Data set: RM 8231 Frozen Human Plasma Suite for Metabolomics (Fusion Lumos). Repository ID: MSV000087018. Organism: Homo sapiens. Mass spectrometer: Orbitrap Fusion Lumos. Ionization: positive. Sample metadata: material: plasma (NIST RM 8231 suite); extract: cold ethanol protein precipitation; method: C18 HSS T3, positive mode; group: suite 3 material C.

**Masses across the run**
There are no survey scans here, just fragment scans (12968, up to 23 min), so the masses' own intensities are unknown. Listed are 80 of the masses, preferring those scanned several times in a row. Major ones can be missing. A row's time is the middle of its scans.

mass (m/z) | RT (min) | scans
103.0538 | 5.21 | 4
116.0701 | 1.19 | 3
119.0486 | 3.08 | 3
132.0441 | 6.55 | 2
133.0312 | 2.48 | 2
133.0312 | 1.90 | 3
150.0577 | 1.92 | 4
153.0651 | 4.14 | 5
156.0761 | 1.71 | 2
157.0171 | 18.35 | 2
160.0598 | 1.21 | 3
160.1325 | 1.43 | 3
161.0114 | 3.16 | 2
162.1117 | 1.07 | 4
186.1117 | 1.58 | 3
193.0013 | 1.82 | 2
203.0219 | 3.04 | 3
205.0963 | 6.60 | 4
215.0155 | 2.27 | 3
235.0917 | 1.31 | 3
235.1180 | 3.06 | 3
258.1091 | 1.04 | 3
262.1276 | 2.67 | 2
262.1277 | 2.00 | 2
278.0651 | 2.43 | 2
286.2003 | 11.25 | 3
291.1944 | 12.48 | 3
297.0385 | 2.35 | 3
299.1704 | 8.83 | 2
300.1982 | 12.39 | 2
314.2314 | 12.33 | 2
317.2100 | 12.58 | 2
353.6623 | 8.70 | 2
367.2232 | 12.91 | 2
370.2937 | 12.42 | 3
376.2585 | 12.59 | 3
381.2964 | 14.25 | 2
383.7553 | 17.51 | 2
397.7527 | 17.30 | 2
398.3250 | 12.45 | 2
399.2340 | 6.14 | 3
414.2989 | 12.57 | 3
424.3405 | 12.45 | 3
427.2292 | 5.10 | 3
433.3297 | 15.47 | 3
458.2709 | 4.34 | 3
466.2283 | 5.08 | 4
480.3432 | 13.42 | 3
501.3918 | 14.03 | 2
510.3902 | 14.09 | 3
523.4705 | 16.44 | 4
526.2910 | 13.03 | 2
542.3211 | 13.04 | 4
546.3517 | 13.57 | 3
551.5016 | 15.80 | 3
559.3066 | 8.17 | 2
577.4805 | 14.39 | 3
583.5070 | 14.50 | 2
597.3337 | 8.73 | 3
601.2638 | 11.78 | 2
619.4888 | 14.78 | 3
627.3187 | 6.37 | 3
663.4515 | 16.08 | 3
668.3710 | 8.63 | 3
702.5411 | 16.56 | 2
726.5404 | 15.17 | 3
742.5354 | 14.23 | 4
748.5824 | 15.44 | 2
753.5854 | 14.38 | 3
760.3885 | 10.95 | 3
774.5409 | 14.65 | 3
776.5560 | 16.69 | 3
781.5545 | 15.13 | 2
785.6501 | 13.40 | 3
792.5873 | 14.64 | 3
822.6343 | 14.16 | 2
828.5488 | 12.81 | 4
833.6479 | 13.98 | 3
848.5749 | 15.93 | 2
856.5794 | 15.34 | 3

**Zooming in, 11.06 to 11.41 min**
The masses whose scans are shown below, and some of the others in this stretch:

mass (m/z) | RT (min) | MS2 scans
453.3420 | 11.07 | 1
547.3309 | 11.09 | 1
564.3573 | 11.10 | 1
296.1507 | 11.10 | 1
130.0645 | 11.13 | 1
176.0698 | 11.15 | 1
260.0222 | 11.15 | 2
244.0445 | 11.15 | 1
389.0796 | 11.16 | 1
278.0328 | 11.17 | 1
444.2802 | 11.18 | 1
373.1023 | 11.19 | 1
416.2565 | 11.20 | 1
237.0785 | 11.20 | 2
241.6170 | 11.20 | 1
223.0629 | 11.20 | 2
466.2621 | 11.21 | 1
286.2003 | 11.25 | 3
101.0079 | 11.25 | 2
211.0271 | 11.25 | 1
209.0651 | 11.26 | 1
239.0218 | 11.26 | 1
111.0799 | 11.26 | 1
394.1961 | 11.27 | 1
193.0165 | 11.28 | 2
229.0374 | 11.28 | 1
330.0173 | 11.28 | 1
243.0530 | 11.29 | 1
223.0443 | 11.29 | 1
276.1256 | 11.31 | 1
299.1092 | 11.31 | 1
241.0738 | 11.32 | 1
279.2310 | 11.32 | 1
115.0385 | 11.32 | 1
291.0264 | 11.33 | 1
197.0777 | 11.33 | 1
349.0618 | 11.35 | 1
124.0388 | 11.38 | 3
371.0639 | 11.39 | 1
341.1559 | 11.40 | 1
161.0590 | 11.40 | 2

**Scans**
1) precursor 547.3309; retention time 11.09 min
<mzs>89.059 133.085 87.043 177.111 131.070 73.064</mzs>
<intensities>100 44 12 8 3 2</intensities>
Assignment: Likely dodecaethylene glycol, OCCOCCOCCOCCOCCOCCOCCOCCOCCOCCOCCOCCO (C24H50O13, [M+H]+). Class: Organooxygen compounds.
Chance of each structure for C24H50O13 [M+H]+:
dodecaethylene glycol, OCCOCCOCCOCCOCCOCCOCCOCCOCCOCCOCCOCCO (0.84)
other (0.16)
Annotated peaks:
177.111 = C8H17O4+
133.085 = C6H13O3+
89.059 = C4H9O2+
87.043 = C4H7O2+

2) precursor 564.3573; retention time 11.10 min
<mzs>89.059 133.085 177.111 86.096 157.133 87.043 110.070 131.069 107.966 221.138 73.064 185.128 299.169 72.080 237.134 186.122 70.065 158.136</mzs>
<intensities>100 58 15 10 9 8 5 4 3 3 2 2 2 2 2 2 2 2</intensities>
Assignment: Appears at about the same time as scan 1, and the two masses fit one molecule, C24H50O13, as [M+H]+ there and [M+NH4]+ here. The ion is then C24H54NO13+.
Annotated peaks:
177.111 = C8H17O4+
133.085 = C6H13O3+
131.069 = C6H11O3+
89.059 = C4H9O2+
87.043 = C4H7O2+

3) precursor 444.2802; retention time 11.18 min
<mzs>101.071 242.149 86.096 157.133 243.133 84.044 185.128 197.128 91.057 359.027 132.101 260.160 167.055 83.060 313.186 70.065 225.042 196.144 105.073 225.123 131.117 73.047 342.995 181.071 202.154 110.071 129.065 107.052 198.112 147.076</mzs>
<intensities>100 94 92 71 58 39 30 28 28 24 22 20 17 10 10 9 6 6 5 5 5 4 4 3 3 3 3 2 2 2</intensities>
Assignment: Ion C20H38N5O6+, likely [M+H]+ of C20H37N5O6; structure open.
Annotated peaks:
243.133 = C11H19N2O4+
242.149 = C11H20N3O3+
225.123 = C11H17N2O3+
197.128 = C10H17N2O2+
196.144 = C10H18N3O+
185.128 = C9H17N2O2+
157.133 = C8H17N2O+
132.101 = C6H14NO2+
131.117 = C6H15N2O+
101.071 = C4H9N2O+
86.096 = C5H12N+
84.044 = C4H6NO+
83.060 = C4H7N2+
70.065 = C4H8N+

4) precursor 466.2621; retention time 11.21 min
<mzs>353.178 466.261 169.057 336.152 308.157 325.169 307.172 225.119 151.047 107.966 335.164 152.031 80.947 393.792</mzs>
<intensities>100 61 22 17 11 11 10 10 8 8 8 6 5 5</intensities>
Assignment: Comes out with scan 3, and together they fit one molecule, C20H37N5O6, as [M+H]+ there and [M+Na]+ here. That would make the ion C20H37N5NaO6+.
Annotated peaks:
466.261 = C20H37N5NaO6+ precursor
336.152 = C16H25NaO6+•
307.172 = C13H24N4NaO3+
225.119 = C9H18N2NaO3+
169.057 = C5H10N2NaO3+
152.031 = C5H7NNaO3+
151.047 = C5H8N2NaO2+

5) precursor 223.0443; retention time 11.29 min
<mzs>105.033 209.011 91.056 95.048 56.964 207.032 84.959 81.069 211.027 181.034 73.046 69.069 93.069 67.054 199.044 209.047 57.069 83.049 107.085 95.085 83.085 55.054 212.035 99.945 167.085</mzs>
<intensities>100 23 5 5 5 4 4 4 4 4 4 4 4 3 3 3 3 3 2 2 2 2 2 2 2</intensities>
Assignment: Formula candidates: C7H11O8+, score 0.27.

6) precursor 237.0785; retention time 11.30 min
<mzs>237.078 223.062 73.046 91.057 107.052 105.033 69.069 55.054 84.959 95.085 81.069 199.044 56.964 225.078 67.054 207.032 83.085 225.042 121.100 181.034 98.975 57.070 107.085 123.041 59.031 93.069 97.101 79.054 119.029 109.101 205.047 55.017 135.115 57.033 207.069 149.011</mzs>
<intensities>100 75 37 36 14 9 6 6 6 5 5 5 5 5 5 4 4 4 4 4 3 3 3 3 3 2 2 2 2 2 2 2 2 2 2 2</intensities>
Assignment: Reads as siloxane background ion.

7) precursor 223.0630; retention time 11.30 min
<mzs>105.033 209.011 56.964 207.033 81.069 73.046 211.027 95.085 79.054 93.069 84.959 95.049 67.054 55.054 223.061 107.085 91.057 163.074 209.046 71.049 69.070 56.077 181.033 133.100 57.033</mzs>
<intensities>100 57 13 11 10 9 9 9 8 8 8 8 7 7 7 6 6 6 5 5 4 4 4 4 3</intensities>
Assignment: Reads as calcium adduct ion (CaC10H15O3+). A better scan would help confirm this.

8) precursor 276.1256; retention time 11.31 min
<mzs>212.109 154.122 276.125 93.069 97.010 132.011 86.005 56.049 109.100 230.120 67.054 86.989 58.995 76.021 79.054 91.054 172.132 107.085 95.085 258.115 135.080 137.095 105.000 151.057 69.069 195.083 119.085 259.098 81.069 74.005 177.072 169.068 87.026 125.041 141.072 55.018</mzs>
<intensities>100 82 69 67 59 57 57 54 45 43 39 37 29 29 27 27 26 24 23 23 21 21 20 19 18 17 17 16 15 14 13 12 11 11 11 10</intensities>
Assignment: [M+H]+ of C12H21NO4S; best candidate, uncertain: 2-(7-carboxyheptyl)-1,3-thiazolidine-4-carboxylic acid, O=C(O)CCCCCCCC1NC(C(=O)O)CS1.
Chance of each structure for C12H21NO4S [M+H]+:
2-(7-carboxyheptyl)-1,3-thiazolidine-4-carboxylic acid, O=C(O)CCCCCCCC1NC(C(=O)O)CS1 (0.68)
other (0.32)
Annotated peaks:
276.125 = C12H22NO4S+ precursor
259.098 = C12H19O4S+
258.115 = C12H20NO3S+
230.120 = C11H20NO2S+
212.109 = C11H18NOS+
195.083 = C11H15OS+
177.072 = C11H13S+
172.132 = C9H18NO2+
169.068 = C9H13OS+
154.122 = C9H16NO+
151.057 = C9H11S+
141.072 = C8H13S+
137.095 = C9H13O+
135.080 = C9H11O+
132.011 = C4H6NO2S+
125.041 = C7H9S+
119.085 = C9H11+
109.100 = C8H13+
107.085 = C8H11+
105.000 = C3H5O2S+
97.010 = C5H5S+
95.085 = C7H11+
93.069 = C7H9+
91.054 = C7H7+
87.026 = C4H7S+
86.989 = C3H3OS+
86.005 = C3H4NS+
81.069 = C6H9+
79.054 = C6H7+
76.021 = C2H6NS+
74.005 = C2H4NS+
69.069 = C5H9+
67.054 = C5H7+
58.995 = C2H3S+
56.049 = C3H6N+
55.018 = C3H3O+

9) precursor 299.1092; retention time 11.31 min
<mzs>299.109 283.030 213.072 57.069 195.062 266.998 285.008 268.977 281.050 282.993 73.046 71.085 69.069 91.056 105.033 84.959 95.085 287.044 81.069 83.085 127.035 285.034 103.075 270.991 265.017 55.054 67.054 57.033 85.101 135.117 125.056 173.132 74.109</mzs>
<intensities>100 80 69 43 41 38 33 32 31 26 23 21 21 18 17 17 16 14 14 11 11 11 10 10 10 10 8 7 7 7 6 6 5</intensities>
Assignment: Tentative composition C12H20NaO7+. This spectrum alone may not be enough to confirm it.

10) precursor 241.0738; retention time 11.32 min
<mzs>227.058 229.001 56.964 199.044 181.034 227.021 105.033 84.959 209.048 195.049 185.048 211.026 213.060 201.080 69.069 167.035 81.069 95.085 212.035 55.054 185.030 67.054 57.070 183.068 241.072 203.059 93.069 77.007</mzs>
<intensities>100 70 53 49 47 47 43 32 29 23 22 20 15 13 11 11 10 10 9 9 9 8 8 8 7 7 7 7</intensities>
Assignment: Mass differences fit CH4O to 209.048. Fragments with one fitting formula: 95.085 C7H11+, 93.069 C7H9+, 81.069 C6H9+, 69.069 C5H9+, 67.054 C5H7+, 57.070 C4H9+, 55.054 C4H7+.

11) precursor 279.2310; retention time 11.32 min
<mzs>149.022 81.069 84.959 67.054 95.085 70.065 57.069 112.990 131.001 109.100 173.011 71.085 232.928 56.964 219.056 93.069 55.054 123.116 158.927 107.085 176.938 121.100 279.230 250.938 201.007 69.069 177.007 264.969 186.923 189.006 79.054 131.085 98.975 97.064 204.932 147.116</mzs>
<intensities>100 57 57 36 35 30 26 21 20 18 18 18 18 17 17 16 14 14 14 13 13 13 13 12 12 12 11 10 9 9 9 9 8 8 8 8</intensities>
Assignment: Fragments with one fitting formula: 147.116 C11H15+, 123.116 C9H15+, 121.100 C9H13+, 109.100 C8H13+, 107.085 C8H11+, 97.064 C6H9O+, 95.085 C7H11+, 93.069 C7H9+, 81.069 C6H9+, 79.054 C6H7+, 71.085 C5H11+, 70.065 C4H8N+, 69.069 C5H9+, 67.054 C5H7+, 57.069 C4H9+, 55.054 C4H7+. Commonly read as 70.065 (proline immonium), though other structures fit.

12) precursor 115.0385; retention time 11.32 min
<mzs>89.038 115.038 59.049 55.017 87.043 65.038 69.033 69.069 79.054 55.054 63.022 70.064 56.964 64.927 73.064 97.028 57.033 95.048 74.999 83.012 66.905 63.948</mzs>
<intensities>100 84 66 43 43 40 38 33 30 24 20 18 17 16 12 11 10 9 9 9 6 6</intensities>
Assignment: Mass differences fit H2O to 97.028, CO to 87.043, CH2O2 to 69.033, C2H4O2 to 55.017. Fragments with one fitting formula: 97.028 C5H5O2+, 87.043 C4H7O2+, 83.012 C4H3O2+, 69.033 C4H5O+, 65.038 C5H5+, 63.022 C5H3+, 59.049 C3H7O+, 57.033 C3H5O+, 55.054 C4H7+, 55.017 C3H3O+.

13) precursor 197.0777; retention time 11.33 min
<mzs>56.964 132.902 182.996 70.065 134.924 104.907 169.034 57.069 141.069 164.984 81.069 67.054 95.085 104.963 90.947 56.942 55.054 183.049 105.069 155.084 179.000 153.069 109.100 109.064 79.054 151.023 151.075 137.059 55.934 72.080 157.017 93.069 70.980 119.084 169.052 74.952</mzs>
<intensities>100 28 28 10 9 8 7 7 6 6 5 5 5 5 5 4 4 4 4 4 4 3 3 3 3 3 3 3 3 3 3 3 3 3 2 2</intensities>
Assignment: Tentative composition C8H14NaO4+. Some main peaks are unassigned, so the spectrum may be mixed.

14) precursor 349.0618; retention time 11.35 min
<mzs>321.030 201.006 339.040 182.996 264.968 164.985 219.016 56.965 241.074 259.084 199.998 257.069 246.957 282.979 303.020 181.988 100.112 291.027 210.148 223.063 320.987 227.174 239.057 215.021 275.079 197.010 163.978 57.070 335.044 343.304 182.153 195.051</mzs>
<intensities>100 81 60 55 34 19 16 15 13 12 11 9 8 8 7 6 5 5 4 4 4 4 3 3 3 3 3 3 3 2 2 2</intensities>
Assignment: Reads as metal adduct ion.

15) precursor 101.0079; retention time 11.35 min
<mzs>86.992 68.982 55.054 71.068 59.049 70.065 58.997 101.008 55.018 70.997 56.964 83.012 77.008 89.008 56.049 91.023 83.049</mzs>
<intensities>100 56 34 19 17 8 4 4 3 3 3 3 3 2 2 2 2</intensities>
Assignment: Reads as magnesium adduct ion (MgC2H5O3+).

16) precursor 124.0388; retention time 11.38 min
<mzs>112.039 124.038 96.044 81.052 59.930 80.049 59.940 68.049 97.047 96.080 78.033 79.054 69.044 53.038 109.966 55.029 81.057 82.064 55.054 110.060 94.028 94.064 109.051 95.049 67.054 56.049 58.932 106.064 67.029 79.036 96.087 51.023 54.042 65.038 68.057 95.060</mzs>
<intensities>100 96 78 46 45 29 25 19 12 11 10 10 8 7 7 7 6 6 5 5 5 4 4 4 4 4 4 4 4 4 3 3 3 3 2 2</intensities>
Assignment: Ion C6H6NO2+, likely [M+H]+ of C6H5NO2; structure open.
Chance of each structure for C6H5NO2 [M+H]+:
nicotinic acid, O=C(O)c1cccnc1 (0.22)
5-hydroxypyridine-2-carbaldehyde, O=Cc1ccc(O)cn1 (0.11)
other (0.67)
Annotated peaks:
124.038 = C6H6NO2+ precursor
96.044 = C5H6NO+
94.028 = C5H4NO+
80.049 = C5H6N+
78.033 = C5H4N+
68.049 = C4H6N+
53.038 = C4H5+

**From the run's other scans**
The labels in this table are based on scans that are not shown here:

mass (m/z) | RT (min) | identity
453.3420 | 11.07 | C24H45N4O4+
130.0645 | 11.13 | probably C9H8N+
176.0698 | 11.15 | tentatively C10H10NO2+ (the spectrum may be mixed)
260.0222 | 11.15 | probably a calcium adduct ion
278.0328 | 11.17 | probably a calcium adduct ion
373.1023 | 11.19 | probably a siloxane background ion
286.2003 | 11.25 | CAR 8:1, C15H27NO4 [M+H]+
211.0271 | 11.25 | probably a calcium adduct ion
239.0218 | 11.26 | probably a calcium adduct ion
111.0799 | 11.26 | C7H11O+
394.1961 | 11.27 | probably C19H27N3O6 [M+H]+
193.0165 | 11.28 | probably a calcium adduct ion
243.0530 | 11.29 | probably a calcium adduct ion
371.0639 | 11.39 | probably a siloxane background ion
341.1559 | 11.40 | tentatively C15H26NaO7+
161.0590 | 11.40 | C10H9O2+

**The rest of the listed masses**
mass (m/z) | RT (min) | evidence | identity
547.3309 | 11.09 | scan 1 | likely dodecaethylene glycol, C24H50O13 [M+H]+, usually a lab contaminant
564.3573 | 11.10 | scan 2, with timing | probably [M+NH4]+ of the molecule that gives 547.3309 (likely dodecaethylene glycol), usually a lab contaminant
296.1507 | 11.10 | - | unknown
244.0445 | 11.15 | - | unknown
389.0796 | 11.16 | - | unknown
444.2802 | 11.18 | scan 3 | probably C20H37N5O6 [M+H]+
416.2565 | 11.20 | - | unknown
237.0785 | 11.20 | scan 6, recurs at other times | probably a siloxane background ion (perhaps background, or a peak's tail)
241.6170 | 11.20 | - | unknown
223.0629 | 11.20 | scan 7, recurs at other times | probably a calcium adduct ion (perhaps background, or a peak's tail)
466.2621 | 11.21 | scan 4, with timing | probably [M+Na]+ of the molecule that gives 444.2802 (C20H37N5O6)
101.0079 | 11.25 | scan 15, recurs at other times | probably a magnesium adduct ion (perhaps background, or a peak's tail)
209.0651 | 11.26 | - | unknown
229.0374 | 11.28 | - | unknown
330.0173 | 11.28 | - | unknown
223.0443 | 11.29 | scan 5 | unknown
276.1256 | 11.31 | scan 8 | tentatively 2-(7-carboxyheptyl)-1,3-thiazolidine-4-carboxylic acid, C12H21NO4S [M+H]+
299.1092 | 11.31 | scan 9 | tentatively C12H20NaO7+
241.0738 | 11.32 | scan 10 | unknown
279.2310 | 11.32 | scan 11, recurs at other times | unknown (perhaps background, or a peak's tail)
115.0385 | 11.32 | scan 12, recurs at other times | unknown (perhaps background, or a peak's tail)
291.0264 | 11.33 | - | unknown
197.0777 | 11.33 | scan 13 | tentatively C8H14NaO4+ (the spectrum may be mixed)
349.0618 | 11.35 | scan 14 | probably a metal adduct ion
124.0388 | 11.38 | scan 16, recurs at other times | probably C6H5NO2 [M+H]+ (perhaps background, or a peak's tail)

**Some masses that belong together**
- At 11.09 min, 2 masses probably come from one molecule, likely dodecaethylene glycol (C24H50O13), usually a lab contaminant: 547.3309 [M+H]+ and 564.3573 [M+NH4]+.
- At 11.18 min, 2 masses probably come from one molecule, C20H37N5O6: 444.2802 [M+H]+ and 466.2621 [M+Na]+.